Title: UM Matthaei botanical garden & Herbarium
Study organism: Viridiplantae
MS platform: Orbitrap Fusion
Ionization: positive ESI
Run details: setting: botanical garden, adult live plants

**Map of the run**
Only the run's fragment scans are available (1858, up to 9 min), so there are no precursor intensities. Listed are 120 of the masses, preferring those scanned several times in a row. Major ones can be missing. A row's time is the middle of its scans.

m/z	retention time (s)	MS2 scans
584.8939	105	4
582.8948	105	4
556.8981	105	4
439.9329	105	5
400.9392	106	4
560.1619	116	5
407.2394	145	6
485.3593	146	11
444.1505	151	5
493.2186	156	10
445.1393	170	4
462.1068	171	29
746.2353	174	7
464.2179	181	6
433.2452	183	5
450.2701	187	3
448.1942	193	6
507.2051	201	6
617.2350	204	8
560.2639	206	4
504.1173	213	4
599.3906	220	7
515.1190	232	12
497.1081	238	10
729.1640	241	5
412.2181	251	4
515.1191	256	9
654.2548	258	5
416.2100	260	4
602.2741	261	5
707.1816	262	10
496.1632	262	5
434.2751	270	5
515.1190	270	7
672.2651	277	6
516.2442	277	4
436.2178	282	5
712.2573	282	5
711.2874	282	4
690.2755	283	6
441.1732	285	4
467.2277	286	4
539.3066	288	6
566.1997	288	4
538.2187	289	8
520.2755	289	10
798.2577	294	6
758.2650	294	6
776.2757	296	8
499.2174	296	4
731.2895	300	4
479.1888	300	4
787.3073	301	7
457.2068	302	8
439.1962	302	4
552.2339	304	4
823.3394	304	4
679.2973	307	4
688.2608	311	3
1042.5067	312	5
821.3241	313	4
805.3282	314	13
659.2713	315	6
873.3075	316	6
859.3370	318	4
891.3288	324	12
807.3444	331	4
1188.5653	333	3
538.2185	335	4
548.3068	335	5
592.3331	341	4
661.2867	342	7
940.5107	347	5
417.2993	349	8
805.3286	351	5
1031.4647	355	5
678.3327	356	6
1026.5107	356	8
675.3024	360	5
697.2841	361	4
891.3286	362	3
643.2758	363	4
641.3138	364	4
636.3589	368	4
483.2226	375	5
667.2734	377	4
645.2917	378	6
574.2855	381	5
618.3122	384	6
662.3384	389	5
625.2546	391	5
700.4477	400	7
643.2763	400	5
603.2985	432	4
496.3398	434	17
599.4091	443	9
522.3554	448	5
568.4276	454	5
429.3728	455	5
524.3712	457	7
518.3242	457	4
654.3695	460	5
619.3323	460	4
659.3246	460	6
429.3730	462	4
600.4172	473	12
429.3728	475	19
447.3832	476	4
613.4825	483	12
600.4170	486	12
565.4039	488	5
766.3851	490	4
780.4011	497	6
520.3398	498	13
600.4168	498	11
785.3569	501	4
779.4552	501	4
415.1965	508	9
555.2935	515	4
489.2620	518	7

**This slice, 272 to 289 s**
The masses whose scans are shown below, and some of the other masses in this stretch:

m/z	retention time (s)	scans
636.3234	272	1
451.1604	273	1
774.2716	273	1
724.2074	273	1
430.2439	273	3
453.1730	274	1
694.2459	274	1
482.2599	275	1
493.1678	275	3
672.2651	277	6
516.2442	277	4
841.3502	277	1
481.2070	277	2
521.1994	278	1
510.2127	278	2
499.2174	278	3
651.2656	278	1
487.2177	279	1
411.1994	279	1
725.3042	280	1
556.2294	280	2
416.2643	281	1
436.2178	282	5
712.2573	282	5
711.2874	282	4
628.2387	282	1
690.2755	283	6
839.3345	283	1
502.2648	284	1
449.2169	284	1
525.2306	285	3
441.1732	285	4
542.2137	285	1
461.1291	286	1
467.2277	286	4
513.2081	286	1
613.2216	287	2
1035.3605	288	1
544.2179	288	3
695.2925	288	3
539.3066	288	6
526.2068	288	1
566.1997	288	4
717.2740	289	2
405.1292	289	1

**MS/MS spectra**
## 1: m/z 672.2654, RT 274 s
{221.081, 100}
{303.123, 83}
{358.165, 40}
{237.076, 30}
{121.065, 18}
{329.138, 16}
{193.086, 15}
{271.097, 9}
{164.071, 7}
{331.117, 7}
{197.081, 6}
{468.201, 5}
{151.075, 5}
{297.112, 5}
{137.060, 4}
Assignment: Likely formula C34H41NO13 ([M+H]+, ion C34H42NO13+).
Peak assignments:
m/z 121.065 C8H9O+
m/z 137.060 C8H9O2+
m/z 151.075 C9H11O2+
m/z 164.071 C9H10NO2+
m/z 193.086 C11H13O3+
m/z 197.081 C10H13O4+
m/z 221.081 C12H13O4+
m/z 237.076 C12H13O5+
m/z 271.097 C16H15O4+
m/z 297.112 C18H17O4+
m/z 303.123 C17H19O5+
m/z 329.138 C19H21O5+
m/z 331.117 C18H19O6+
m/z 358.165 C20H24NO5+
m/z 468.201 C26H30NO7+

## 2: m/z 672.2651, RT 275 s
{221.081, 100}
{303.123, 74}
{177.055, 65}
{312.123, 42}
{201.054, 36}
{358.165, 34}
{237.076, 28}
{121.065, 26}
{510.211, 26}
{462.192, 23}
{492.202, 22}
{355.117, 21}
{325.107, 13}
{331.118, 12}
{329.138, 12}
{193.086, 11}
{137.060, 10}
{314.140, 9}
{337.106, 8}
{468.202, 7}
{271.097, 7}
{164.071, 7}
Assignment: Likely formula C34H41NO13 ([M+H]+, ion C34H42NO13+).
Peak assignments:
m/z 121.065 C8H9O+
m/z 137.060 C8H9O2+
m/z 164.071 C9H10NO2+
m/z 177.055 C10H9O3+
m/z 193.086 C11H13O3+
m/z 201.054 C12H9O3+
m/z 221.081 C12H13O4+
m/z 237.076 C12H13O5+
m/z 271.097 C16H15O4+
m/z 303.123 C17H19O5+
m/z 312.123 C18H18NO4+
m/z 325.107 C19H17O5+
m/z 329.138 C19H21O5+
m/z 331.118 C18H19O6+
m/z 337.106 C20H17O5+
m/z 355.117 C20H19O6+
m/z 358.165 C20H24NO5+
m/z 462.192 C27H28NO6+
m/z 468.202 C26H30NO7+
m/z 492.202 C28H30NO7+
m/z 510.211 C25H34O11+•

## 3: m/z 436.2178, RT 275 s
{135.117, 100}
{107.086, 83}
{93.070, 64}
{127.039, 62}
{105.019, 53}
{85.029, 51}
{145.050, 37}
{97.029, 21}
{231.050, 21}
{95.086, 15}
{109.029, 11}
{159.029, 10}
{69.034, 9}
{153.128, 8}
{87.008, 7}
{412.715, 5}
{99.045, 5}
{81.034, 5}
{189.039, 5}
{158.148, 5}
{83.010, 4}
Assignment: Likely formula C19H30O10 ([M+NH4]+, ion C19H34NO10+).
Peak assignments:
m/z 69.034 C4H5O+
m/z 81.034 C5H5O+
m/z 85.029 C4H5O2+
m/z 87.008 C3H3O3+
m/z 93.070 C7H9+
m/z 95.086 C7H11+
m/z 97.029 C5H5O2+
m/z 99.045 C5H7O2+
m/z 105.019 C3H5O4+
m/z 107.086 C8H11+
m/z 109.029 C6H5O2+
m/z 127.039 C6H7O3+
m/z 135.117 C10H15+
m/z 145.050 C6H9O4+
m/z 153.128 C10H17O+
m/z 159.029 C6H7O5+
m/z 189.039 C7H9O6+
m/z 231.050 C9H11O7+
Ranked candidates for C19H30O10 [M+NH4]+:
CC(C)C1=CC(OC2OC(COC(=O)CC(=O)O)C(O)C(O)C2O)C(C)(O)CC1 10%
CC(C)C1=C(OC2OC(COC(=O)CC(=O)O)C(O)C(O)C2O)CC(C)(O)CC1 4%
something else 86%

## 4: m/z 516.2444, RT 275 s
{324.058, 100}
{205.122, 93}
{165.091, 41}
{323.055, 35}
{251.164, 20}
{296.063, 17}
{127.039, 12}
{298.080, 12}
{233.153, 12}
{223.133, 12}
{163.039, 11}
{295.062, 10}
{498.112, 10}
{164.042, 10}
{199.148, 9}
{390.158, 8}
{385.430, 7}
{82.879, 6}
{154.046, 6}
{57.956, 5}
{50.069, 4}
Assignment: Likely formula C24H34O11 ([M+NH4]+, ion C24H38NO11+). A better scan would help confirm this.
Peak assignments:
m/z 127.039 C6H7O3+
m/z 163.039 C9H7O3+
m/z 165.091 C10H13O2+
m/z 199.148 C15H19+
m/z 205.122 C13H17O2+
m/z 223.133 C13H19O3+
m/z 233.153 C15H21O2+
m/z 251.164 C15H23O3+

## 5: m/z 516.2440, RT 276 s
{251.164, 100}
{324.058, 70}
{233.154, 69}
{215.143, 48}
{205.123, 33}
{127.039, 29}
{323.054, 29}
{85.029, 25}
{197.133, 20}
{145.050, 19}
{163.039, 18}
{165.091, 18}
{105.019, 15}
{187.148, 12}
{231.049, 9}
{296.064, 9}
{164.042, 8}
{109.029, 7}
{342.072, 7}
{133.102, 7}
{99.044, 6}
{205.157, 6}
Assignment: Likely formula C24H34O11 ([M+NH4]+, ion C24H38NO11+).
Peak assignments:
m/z 85.029 C4H5O2+
m/z 99.044 C5H7O2+
m/z 105.019 C3H5O4+
m/z 109.029 C6H5O2+
m/z 127.039 C6H7O3+
m/z 133.102 C10H13+
m/z 145.050 C6H9O4+
m/z 163.039 C9H7O3+
m/z 165.091 C10H13O2+
m/z 187.148 C14H19+
m/z 197.133 C15H17+
m/z 205.123 C13H17O2+
m/z 215.143 C15H19O+
m/z 231.049 C9H11O7+
m/z 233.154 C15H21O2+
m/z 251.164 C15H23O3+

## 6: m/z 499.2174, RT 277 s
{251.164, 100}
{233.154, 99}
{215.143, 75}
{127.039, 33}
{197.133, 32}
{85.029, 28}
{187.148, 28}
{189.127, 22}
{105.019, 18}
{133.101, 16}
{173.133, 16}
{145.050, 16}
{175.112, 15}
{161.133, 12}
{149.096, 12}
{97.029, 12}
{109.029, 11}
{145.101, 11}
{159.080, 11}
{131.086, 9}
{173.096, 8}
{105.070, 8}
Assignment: Appears at about the same time as scan 4, and together they fit one molecule, C24H34O11, as [M+NH4]+ there and [M+H]+ here. So this ion is probably C24H35O11+.
Peak assignments:
m/z 85.029 C4H5O2+
m/z 97.029 C5H5O2+
m/z 105.019 C3H5O4+
m/z 105.070 C8H9+
m/z 109.029 C6H5O2+
m/z 127.039 C6H7O3+
m/z 131.086 C10H11+
m/z 133.101 C10H13+
m/z 145.050 C6H9O4+
m/z 145.101 C11H13+
m/z 149.096 C10H13O+
m/z 159.080 C11H11O+
m/z 161.133 C12H17+
m/z 173.096 C12H13O+
m/z 173.133 C13H17+
m/z 175.112 C12H15O+
m/z 187.148 C14H19+
m/z 189.127 C13H17O+
m/z 197.133 C15H17+
m/z 215.143 C15H19O+
m/z 233.154 C15H21O2+
m/z 251.164 C15H23O3+

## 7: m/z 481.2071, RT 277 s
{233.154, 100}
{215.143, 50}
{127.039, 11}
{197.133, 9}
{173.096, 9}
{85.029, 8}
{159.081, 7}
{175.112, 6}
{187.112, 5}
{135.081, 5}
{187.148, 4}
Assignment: The ion is C24H33O10+. Class: Prenol lipids.
Peak assignments:
m/z 85.029 C4H5O2+
m/z 127.039 C6H7O3+
m/z 135.081 C9H11O+
m/z 159.081 C11H11O+
m/z 173.096 C12H13O+
m/z 175.112 C12H15O+
m/z 187.112 C13H15O+
m/z 187.148 C14H19+
m/z 197.133 C15H17+
m/z 215.143 C15H19O+
m/z 233.154 C15H21O2+

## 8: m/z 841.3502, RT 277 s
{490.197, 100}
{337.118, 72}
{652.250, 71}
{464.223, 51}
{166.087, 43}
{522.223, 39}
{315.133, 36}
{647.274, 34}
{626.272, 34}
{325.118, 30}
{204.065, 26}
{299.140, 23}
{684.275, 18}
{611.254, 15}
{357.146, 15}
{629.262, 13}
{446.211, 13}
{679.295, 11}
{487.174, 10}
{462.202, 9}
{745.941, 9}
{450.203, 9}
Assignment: [M+H]+ of C41H52N4O15; a weak lead is COC(=O)C1C(=O)c2c([nH]c(Cc3[nH]c(C=O)c(C)c3CCOC3OC(CO)C(O)C(O)C3O)c2C)C1c1[nH]c(CC2NC(=O)C(C(O)CO)=C2C)c(C)c1CCC(=O)O or something close to it. Class: Tetrapyrroles and derivatives.
Peak assignments:
m/z 166.087 C9H12NO2+
m/z 204.065 C11H10NO3+
m/z 299.140 C17H19N2O3+
m/z 315.133 C17H19N2O4+
m/z 337.118 C19H17N2O4+
m/z 357.146 C19H21N2O5+
m/z 450.203 C25H28N3O5+
m/z 462.202 C26H28N3O5+
m/z 490.197 C27H28N3O6+
m/z 522.223 C28H32N3O7+
m/z 626.272 C32H40N3O10+
m/z 647.274 C39H39N2O7+
m/z 652.250 C33H38N3O11+
m/z 684.275 C31H44N2O15+•

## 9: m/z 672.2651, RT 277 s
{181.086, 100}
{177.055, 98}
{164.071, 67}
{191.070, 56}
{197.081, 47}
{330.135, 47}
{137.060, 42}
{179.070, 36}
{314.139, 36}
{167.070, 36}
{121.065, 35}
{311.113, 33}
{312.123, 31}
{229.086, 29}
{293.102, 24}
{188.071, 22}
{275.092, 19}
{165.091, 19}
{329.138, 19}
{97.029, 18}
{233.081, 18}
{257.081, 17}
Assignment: Likely formula C34H41NO13 ([M+H]+, ion C34H42NO13+).
Peak assignments:
m/z 97.029 C5H5O2+
m/z 121.065 C8H9O+
m/z 137.060 C8H9O2+
m/z 164.071 C9H10NO2+
m/z 165.091 C10H13O2+
m/z 167.070 C9H11O3+
m/z 177.055 C10H9O3+
m/z 179.070 C10H11O3+
m/z 181.086 C10H13O3+
m/z 188.071 C11H10NO2+
m/z 191.070 C11H11O3+
m/z 197.081 C10H13O4+
m/z 229.086 C14H13O3+
m/z 233.081 C13H13O4+
m/z 257.081 C15H13O4+
m/z 275.092 C15H15O5+
m/z 293.102 C15H17O6+
m/z 311.113 C15H19O7+
m/z 312.123 C18H18NO4+
m/z 314.139 C18H20NO4+
m/z 329.138 C19H21O5+
m/z 330.135 C18H20NO5+

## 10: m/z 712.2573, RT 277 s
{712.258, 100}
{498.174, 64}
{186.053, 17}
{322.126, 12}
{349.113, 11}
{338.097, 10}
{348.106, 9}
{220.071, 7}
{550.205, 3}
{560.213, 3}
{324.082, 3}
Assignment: Likely formula C34H43NO14 ([M+Na]+, ion C34H43NNaO14+).
Peak assignments:
m/z 186.053 C9H9NNaO2+
m/z 220.071 C10H13NaO4+•
m/z 322.126 C14H21NNaO6+
m/z 348.106 C15H19NNaO7+
m/z 349.113 C14H21O10+
m/z 498.174 C24H29NNaO9+
m/z 550.205 C28H33NNaO9+
m/z 712.258 C34H43NNaO14+ precursor

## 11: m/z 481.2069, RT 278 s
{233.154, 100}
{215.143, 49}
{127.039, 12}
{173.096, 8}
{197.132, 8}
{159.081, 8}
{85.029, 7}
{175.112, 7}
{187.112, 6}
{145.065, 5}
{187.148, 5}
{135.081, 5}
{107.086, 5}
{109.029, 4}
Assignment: The ion is C24H33O10+. Class: Prenol lipids.
Peak assignments:
m/z 85.029 C4H5O2+
m/z 107.086 C8H11+
m/z 109.029 C6H5O2+
m/z 127.039 C6H7O3+
m/z 135.081 C9H11O+
m/z 145.065 C10H9O+
m/z 159.081 C11H11O+
m/z 173.096 C12H13O+
m/z 175.112 C12H15O+
m/z 187.112 C13H15O+
m/z 187.148 C14H19+
m/z 197.132 C15H17+
m/z 215.143 C15H19O+
m/z 233.154 C15H21O2+

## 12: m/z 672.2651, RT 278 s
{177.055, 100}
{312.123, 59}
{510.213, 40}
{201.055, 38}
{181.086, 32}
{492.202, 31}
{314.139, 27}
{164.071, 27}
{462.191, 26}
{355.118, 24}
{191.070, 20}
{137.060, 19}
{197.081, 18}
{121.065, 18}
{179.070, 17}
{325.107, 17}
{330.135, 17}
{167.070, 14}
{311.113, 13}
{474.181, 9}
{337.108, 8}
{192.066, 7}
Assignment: Likely formula C34H41NO13 ([M+H]+, ion C34H42NO13+). Class: Lignan glycosides.
Peak assignments:
m/z 121.065 C8H9O+
m/z 137.060 C8H9O2+
m/z 164.071 C9H10NO2+
m/z 167.070 C9H11O3+
m/z 177.055 C10H9O3+
m/z 179.070 C10H11O3+
m/z 181.086 C10H13O3+
m/z 191.070 C11H11O3+
m/z 192.066 C10H10NO3+
m/z 197.081 C10H13O4+
m/z 201.055 C12H9O3+
m/z 311.113 C15H19O7+
m/z 312.123 C18H18NO4+
m/z 314.139 C18H20NO4+
m/z 325.107 C19H17O5+
m/z 330.135 C18H20NO5+
m/z 337.108 C20H17O5+
m/z 355.118 C20H19O6+
m/z 462.191 C27H28NO6+
m/z 492.202 C28H30NO7+
m/z 510.213 C28H32NO8+

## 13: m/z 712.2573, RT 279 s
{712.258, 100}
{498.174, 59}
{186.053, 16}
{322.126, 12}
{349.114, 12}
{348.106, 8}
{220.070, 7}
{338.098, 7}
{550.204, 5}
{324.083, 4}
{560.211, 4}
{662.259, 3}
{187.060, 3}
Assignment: Likely formula C34H43NO14 ([M+Na]+, ion C34H43NNaO14+).
Peak assignments:
m/z 186.053 C9H9NNaO2+
m/z 187.060 C8H11O5+
m/z 220.070 C10H13NaO4+•
m/z 322.126 C14H21NNaO6+
m/z 348.106 C15H19NNaO7+
m/z 349.114 C14H21O10+
m/z 498.174 C24H29NNaO9+
m/z 550.204 C28H33NNaO9+
m/z 560.211 C26H35NNaO11+
m/z 712.258 C34H43NNaO14+ precursor

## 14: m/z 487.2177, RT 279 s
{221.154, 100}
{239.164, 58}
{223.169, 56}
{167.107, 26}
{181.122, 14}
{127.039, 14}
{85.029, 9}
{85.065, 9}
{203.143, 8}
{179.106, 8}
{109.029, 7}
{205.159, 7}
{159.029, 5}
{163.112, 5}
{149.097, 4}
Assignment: Tentative composition C23H35O11+.
Peak assignments:
m/z 85.029 C4H5O2+
m/z 85.065 C5H9O+
m/z 109.029 C6H5O2+
m/z 127.039 C6H7O3+
m/z 149.097 C10H13O+
m/z 159.029 C6H7O5+
m/z 163.112 C11H15O+
m/z 167.107 C10H15O2+
m/z 179.106 C11H15O2+
m/z 181.122 C11H17O2+
m/z 203.143 C14H19O+
m/z 205.159 C14H21O+
m/z 221.154 C14H21O2+
m/z 223.169 C14H23O2+
m/z 239.164 C14H23O3+

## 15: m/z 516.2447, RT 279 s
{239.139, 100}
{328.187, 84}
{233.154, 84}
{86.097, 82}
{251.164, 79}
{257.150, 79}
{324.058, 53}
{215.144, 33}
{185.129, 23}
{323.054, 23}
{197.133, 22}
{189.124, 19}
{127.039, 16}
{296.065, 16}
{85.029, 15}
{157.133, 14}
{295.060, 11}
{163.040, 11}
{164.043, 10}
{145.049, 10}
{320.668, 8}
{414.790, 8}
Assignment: The ion is C24H38NO11+. A better scan would help confirm this.

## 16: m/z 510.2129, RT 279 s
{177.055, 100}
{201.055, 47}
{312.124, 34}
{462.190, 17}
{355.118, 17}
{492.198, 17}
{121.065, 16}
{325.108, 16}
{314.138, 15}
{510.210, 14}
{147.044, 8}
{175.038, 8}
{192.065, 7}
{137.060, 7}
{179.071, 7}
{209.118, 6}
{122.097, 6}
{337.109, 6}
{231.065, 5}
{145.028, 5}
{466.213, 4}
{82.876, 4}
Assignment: The ion is C28H32NO8+. Class: Lignan glycosides. Possibly formed in the source.
Peak assignments:
m/z 121.065 C8H9O+
m/z 122.097 C8H12N+
m/z 137.060 C8H9O2+
m/z 145.028 C9H5O2+
m/z 147.044 C9H7O2+
m/z 175.038 C10H7O3+
m/z 177.055 C10H9O3+
m/z 179.071 C10H11O3+
m/z 192.065 C10H10NO3+
m/z 201.055 C12H9O3+
m/z 209.118 C12H17O3+
m/z 231.065 C13H11O4+
m/z 312.124 C18H18NO4+
m/z 314.138 C18H20NO4+
m/z 325.108 C19H17O5+
m/z 337.109 C20H17O5+
m/z 355.118 C20H19O6+
m/z 510.210 C28H32NO8+ precursor

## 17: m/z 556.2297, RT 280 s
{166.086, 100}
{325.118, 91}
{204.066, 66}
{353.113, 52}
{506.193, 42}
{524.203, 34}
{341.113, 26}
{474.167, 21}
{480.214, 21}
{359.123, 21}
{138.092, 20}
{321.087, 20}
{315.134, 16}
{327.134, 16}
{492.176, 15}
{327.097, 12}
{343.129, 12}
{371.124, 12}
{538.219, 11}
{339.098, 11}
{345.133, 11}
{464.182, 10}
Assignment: Likely formula C28H33N3O9 ([M+H]+, ion C28H34N3O9+).
Peak assignments:
m/z 138.092 C8H12NO+
m/z 166.086 C9H12NO2+
m/z 204.066 C11H10NO3+
m/z 315.134 C17H19N2O4+
m/z 321.087 C18H13N2O4+
m/z 325.118 C18H17N2O4+
m/z 327.097 C17H15N2O5+
m/z 327.134 C18H19N2O4+
m/z 339.098 C18H15N2O5+
m/z 341.113 C18H17N2O5+
m/z 343.129 C18H19N2O5+
m/z 345.133 C19H21O6+
m/z 353.113 C19H17N2O5+
m/z 359.123 C18H19N2O6+
m/z 371.124 C19H19N2O6+
m/z 464.182 C25H26N3O6+ (loss of C3H8O3)
m/z 474.167 C26H24N3O6+
m/z 480.214 C26H30N3O6+ (loss of C2H4O3)
m/z 492.176 C26H26N3O7+
m/z 506.193 C27H28N3O7+
m/z 524.203 C27H30N3O8+ (loss of CH4O)
m/z 538.219 C28H32N3O8+ (loss of H2O)

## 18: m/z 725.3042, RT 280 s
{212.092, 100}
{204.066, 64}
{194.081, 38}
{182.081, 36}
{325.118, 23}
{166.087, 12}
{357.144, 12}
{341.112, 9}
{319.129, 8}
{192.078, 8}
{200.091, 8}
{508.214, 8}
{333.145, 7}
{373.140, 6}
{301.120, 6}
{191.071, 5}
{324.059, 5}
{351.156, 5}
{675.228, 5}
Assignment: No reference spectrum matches. Candidate ion formulas, none certain: C39H46N2NaO10+, score 0.13. By mass alone: 166.087 C9H12NO2+.

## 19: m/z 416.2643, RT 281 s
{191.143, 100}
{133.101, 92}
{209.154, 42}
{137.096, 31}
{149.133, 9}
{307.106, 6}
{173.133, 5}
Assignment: Tentative composition C21H38NO7+.
Peak assignments:
m/z 133.101 C10H13+
m/z 137.096 C9H13O+
m/z 149.133 C11H17+
m/z 173.133 C13H17+
m/z 191.143 C13H19O+
m/z 209.154 C13H21O2+

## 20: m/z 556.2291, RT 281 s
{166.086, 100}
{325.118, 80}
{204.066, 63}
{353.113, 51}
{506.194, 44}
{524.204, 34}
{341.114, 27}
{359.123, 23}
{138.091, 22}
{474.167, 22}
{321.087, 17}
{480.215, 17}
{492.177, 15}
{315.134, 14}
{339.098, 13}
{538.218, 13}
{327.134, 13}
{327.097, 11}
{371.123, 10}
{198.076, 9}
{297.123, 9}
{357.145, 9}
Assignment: Likely formula C28H33N3O9 ([M+H]+, ion C28H34N3O9+).
Peak assignments:
m/z 138.091 C8H12NO+
m/z 166.086 C9H12NO2+
m/z 198.076 C9H12NO4+
m/z 204.066 C11H10NO3+
m/z 297.123 C17H17N2O3+
m/z 315.134 C17H19N2O4+
m/z 321.087 C18H13N2O4+
m/z 325.118 C18H17N2O4+
m/z 327.097 C17H15N2O5+
m/z 327.134 C18H19N2O4+
m/z 339.098 C18H15N2O5+
m/z 341.114 C18H17N2O5+
m/z 353.113 C19H17N2O5+
m/z 357.145 C19H21N2O5+
m/z 359.123 C18H19N2O6+
m/z 371.123 C16H21NO9+•
m/z 474.167 C26H24N3O6+
m/z 492.177 C26H26N3O7+
m/z 506.194 C27H28N3O7+
m/z 524.204 C27H30N3O8+ (loss of CH4O)
m/z 538.218 C28H32N3O8+ (loss of H2O)

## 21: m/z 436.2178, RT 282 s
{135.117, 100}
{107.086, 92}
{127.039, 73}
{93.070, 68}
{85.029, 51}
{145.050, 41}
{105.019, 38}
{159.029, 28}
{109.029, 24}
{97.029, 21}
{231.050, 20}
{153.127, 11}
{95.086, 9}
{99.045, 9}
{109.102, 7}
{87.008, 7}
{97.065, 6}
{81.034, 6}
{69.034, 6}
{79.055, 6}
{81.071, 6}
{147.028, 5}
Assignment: Likely formula C19H30O10 ([M+NH4]+, ion C19H34NO10+).
Peak assignments:
m/z 69.034 C4H5O+
m/z 79.055 C6H7+
m/z 81.034 C5H5O+
m/z 81.071 C6H9+
m/z 85.029 C4H5O2+
m/z 87.008 C3H3O3+
m/z 93.070 C7H9+
m/z 95.086 C7H11+
m/z 97.029 C5H5O2+
m/z 97.065 C6H9O+
m/z 99.045 C5H7O2+
m/z 105.019 C3H5O4+
m/z 107.086 C8H11+
m/z 109.029 C6H5O2+
m/z 109.102 C8H13+
m/z 127.039 C6H7O3+
m/z 135.117 C10H15+
m/z 145.050 C6H9O4+
m/z 147.028 C5H7O5+
m/z 153.127 C10H17O+
m/z 159.029 C6H7O5+
m/z 231.050 C9H11O7+
Ranked candidates for C19H30O10 [M+NH4]+:
CC(C)C1=CC(OC2OC(COC(=O)CC(=O)O)C(O)C(O)C2O)C(C)(O)CC1 10%
CC(C)C1=C(OC2OC(COC(=O)CC(=O)O)C(O)C(O)C2O)CC(C)(O)CC1 4%
something else 86%

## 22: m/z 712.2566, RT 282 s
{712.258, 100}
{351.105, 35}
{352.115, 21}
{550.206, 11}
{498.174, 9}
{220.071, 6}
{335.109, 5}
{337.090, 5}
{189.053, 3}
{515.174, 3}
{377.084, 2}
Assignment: Likely formula C34H43NO14 ([M+Na]+, ion C34H43NNaO14+). A better scan would help confirm this.
Peak assignments:
m/z 189.053 C9H10NaO3+
m/z 220.071 C10H13NaO4+•
m/z 337.090 C14H18NaO8+
m/z 351.105 C15H20NaO8+
m/z 352.115 C18H19NNaO5+
m/z 377.084 C16H18NaO9+
m/z 498.174 C24H29NNaO9+
m/z 515.174 C21H32NaO13+
m/z 550.206 C28H33NNaO9+
m/z 712.258 C34H43NNaO14+ precursor

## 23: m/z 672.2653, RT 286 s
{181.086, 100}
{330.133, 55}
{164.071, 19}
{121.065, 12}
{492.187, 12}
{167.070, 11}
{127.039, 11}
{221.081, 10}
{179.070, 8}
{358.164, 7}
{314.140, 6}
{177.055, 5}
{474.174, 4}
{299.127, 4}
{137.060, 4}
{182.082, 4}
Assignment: Likely formula C34H41NO13 ([M+H]+, ion C34H42NO13+). A better scan would help confirm this.
Peak assignments:
m/z 121.065 C8H9O+
m/z 127.039 C6H7O3+
m/z 137.060 C8H9O2+
m/z 164.071 C9H10NO2+
m/z 167.070 C9H11O3+
m/z 177.055 C10H9O3+
m/z 179.070 C10H11O3+
m/z 181.086 C10H13O3+
m/z 182.082 C9H12NO3+
m/z 221.081 C12H13O4+
m/z 314.140 C18H20NO4+
m/z 330.133 C18H20NO5+
m/z 358.164 C20H24NO5+
m/z 492.187 C24H30NO10+

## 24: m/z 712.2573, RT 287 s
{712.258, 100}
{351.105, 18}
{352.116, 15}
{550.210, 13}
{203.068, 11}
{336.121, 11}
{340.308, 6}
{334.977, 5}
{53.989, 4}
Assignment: Likely formula C34H43NO14 ([M+Na]+, ion C34H43NNaO14+). A better scan would help confirm this.
Peak assignments:
m/z 203.068 C10H12NaO3+
m/z 336.121 C18H19NNaO4+
m/z 352.116 C18H19NNaO5+
m/z 712.258 C34H43NNaO14+ precursor

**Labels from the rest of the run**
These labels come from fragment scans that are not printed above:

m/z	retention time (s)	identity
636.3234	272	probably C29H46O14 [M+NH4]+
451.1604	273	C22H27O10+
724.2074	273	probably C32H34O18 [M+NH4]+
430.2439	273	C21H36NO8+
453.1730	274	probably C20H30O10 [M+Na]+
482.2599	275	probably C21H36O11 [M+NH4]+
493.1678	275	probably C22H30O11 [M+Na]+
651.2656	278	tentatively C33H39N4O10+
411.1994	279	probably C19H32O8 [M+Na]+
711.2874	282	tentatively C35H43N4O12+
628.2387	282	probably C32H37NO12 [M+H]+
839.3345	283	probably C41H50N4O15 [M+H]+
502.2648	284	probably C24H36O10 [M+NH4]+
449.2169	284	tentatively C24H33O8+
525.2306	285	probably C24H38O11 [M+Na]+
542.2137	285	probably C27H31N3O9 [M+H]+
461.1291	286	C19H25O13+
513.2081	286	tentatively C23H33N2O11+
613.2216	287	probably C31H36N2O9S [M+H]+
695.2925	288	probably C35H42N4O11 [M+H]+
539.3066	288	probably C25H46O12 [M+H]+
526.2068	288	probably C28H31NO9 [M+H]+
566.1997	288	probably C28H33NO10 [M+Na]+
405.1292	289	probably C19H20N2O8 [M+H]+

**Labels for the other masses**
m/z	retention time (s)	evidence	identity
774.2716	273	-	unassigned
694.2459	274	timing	probably [M+Na]+ of the molecule that gives 672.2651 (C34H41NO13)
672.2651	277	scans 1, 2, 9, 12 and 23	probably C34H41NO13 [M+H]+
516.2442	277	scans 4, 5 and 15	probably C24H34O11 [M+NH4]+
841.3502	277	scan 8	tentatively COC(=O)C1C(=O)c2c([nH]c(Cc3[nH]c(C=O)c(C)c3CCOC3OC(CO)C(O)C(O)C3O)c2C)C1c1[nH]c(CC2NC(=O)C(C(O)CO)=C2C)c(C)c1CCC(=O)O or an isomer, C41H52N4O15 [M+H]+
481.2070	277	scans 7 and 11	C24H33O10+
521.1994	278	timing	probably [M+Na]+ of the molecule that gives 516.2442 (C24H34O11)
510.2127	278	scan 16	C28H32NO8+
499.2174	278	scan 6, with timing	probably [M+H]+ of the molecule that gives 516.2442 (C24H34O11)
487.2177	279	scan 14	tentatively C23H35O11+
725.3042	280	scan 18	unassigned
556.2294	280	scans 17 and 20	probably C28H33N3O9 [M+H]+
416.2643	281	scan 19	tentatively C21H38NO7+
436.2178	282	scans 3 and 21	probably C19H30O10 [M+NH4]+
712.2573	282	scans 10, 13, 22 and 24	probably C34H43NO14 [M+Na]+
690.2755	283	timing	probably [M+H]+ of the molecule that gives 712.2573 (C34H43NO14)
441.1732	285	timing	probably [M+Na]+ of the molecule that gives 436.2178 (C19H30O10)
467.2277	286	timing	probably [M+H-H2O]+ of the molecule that gives 502.2648 (C24H36O10)
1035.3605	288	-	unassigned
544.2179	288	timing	probably [M+H]+ of the molecule that gives 566.1997 (C28H33NO10)
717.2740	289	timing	probably [M+Na]+ of the molecule that gives 695.2925 (C35H42N4O11)

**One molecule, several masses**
- At 277 s, 2 masses probably come from one molecule, C34H41NO13: 672.2651 [M+H]+ and 694.2459 [M+Na]+.
- At 277 s, 3 masses probably come from one molecule, C24H34O11: 516.2442 [M+NH4]+, 499.2174 [M+H]+ and 521.1994 [M+Na]+.
- At 282 s, 2 masses probably come from one molecule, C19H30O10: 436.2178 [M+NH4]+ and 441.1732 [M+Na]+.
- At 282 s, 2 masses probably come from one molecule, C34H43NO14: 712.2573 [M+Na]+ and 690.2755 [M+H]+.
- At 284 s, 2 masses probably come from one molecule, C24H36O10: 502.2648 [M+NH4]+ and 467.2277 [M+H-H2O]+.
- At 288 s, 2 masses probably come from one molecule, C35H42N4O11: 695.2925 [M+H]+ and 717.2740 [M+Na]+.
- At 288 s, 2 masses probably come from one molecule, C28H33NO10: 566.1997 [M+Na]+ and 544.2179 [M+H]+.